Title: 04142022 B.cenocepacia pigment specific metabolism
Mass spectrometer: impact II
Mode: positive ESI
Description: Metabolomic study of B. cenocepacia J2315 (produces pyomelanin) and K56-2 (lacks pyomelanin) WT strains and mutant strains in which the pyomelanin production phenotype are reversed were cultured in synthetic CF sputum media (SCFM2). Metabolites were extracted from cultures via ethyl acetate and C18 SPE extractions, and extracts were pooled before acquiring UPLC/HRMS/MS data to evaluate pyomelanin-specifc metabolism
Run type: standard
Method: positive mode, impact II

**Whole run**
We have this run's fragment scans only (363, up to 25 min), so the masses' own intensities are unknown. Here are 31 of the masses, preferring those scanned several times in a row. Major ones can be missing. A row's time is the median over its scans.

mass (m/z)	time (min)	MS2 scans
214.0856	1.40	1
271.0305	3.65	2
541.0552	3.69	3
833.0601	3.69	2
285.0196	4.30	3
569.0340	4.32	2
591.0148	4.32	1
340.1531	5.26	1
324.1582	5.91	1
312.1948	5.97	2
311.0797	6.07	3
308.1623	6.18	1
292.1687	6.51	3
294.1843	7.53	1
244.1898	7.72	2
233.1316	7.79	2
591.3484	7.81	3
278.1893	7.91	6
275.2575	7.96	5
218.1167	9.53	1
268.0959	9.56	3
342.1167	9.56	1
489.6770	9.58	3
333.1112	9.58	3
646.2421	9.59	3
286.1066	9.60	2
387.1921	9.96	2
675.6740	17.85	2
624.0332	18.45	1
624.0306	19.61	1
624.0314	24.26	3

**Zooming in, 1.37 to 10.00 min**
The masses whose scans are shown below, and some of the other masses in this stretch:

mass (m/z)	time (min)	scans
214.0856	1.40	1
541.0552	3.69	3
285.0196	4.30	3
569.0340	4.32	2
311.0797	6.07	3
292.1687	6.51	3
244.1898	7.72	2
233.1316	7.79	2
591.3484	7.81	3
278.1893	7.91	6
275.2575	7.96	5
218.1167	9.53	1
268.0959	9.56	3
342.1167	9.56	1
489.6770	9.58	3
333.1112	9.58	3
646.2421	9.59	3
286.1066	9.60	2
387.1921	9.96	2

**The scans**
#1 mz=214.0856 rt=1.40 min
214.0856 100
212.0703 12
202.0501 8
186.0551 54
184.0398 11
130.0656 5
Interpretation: Best ion formula, uncertain: C13H12NO2+.
Chance of each structure for C13H11NO2 [M+H]+: 9-ethylfuro[2,3-b]quinolin-4-one, CCn1c2ccccc2c(=O)c2ccoc21, p=0.45 | other, p=0.55
Peak formulas, by exact mass: 130.0656 C9H8N+ (C4H4O2 lost) | 184.0398 C11H6NO2+ (C2H6 lost) | 186.0551 C11H8NO2+ (C2H4 lost) | 214.0856 C13H12NO2+ (precursor)

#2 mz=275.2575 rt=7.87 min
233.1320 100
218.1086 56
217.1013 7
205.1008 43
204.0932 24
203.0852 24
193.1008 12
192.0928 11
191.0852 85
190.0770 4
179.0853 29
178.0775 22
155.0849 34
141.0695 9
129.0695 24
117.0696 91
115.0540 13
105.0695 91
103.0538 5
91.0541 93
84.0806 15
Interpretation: No confident match or formula.

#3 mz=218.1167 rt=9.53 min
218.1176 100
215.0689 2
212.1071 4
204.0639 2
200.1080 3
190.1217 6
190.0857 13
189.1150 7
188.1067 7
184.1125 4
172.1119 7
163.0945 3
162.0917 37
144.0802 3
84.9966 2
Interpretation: Tentatively O=Cc1cc2c3c(c1O)CCCN3CCC2 (C13H15NO2, [M+H]+).
Chance of each structure for C13H15NO2 [M+H]+: O=Cc1cc2c3c(c1O)CCCN3CCC2, p=0.53 | O=CN1CCCc2ccc3c(c21)CCCO3 (in silico), p=0.03 | O=COc1cc2c3c(c1)CCCN3CCC2 (in silico), p=0.03 | other, p=0.41
Peak formulas, by exact mass: 144.0802 C10H10N+ (C3H6O2 lost) | 162.0917 C10H12NO+ (C3H4O lost) | 172.1119 C12H14N+ (CH2O2 lost) | 188.1067 C12H14NO+ (CH2O lost) | 190.0857 C11H12NO2+ (C2H4 lost) | 190.1217 C12H16NO+ (CO lost) | 200.1080 C13H14NO+ (H2O lost) | 218.1176 C13H16NO2+ (precursor)

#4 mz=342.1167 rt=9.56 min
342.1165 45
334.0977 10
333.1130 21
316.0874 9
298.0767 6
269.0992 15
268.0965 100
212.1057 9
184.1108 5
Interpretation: Ranked ion formulas (unconfirmed): C19H20NO3S+, score 0.15.

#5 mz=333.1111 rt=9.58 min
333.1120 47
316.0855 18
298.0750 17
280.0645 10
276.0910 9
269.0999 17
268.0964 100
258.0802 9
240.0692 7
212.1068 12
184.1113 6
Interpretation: Reads as metal adduct ion.

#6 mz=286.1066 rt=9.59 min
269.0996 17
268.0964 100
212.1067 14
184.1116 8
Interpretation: [M+H]+ of C16H15NO4, probably Coumarin 343, O=C(O)c1cc2cc3c4c(c2oc1=O)CCCN4CCC3. Likely class: Coumarins and derivatives.
Chance of each structure for C16H15NO4 [M+H]+: Coumarin 343, O=C(O)c1cc2cc3c4c(c2oc1=O)CCCN4CCC3, p=0.82 | other, p=0.18
Peak formulas, by exact mass: 184.1116 C13H14N+ | 212.1067 C14H14NO+ (C2H2O3 lost) | 268.0964 C16H14NO3+ (H2O lost)

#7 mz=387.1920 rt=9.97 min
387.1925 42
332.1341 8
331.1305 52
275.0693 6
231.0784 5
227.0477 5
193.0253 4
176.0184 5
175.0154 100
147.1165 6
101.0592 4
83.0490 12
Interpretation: Best ion formula, uncertain: C21H27N2O5+.

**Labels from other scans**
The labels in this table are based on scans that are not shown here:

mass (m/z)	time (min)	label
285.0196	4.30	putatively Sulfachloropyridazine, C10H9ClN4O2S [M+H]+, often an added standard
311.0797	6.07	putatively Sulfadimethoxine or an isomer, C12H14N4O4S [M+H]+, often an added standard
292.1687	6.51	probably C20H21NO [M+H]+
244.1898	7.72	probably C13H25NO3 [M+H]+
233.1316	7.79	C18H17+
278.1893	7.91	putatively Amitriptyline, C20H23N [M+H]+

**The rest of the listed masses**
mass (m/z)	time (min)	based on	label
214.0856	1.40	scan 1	tentatively C13H12NO2+
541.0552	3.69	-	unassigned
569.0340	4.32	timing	probably [2M+H]+ of the molecule that gives 285.0196 (putatively Sulfachloropyridazine), often an added standard
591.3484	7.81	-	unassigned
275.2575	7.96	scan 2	unassigned
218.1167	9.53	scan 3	tentatively O=Cc1cc2c3c(c1O)CCCN3CCC2, C13H15NO2 [M+H]+
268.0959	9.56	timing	probably [M+H-H2O]+ of the molecule that gives 286.1066 (likely Coumarin 343), usually a lab contaminant
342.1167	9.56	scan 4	unassigned
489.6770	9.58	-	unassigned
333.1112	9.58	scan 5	probably a metal adduct ion
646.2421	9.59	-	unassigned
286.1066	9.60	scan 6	likely Coumarin 343, C16H15NO4 [M+H]+, usually a lab contaminant
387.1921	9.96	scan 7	tentatively C21H27N2O5+

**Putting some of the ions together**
- At 4.30 min, 2 masses probably come from one molecule, putatively Sulfachloropyridazine (C10H9ClN4O2S), often an added standard: 285.0196 [M+H]+ and 569.0340 [2M+H]+.
- At 9.60 min, 2 masses probably come from one molecule, likely Coumarin 343 (C16H15NO4), usually a lab contaminant: 286.1066 [M+H]+ and 268.0959 [M+H-H2O]+.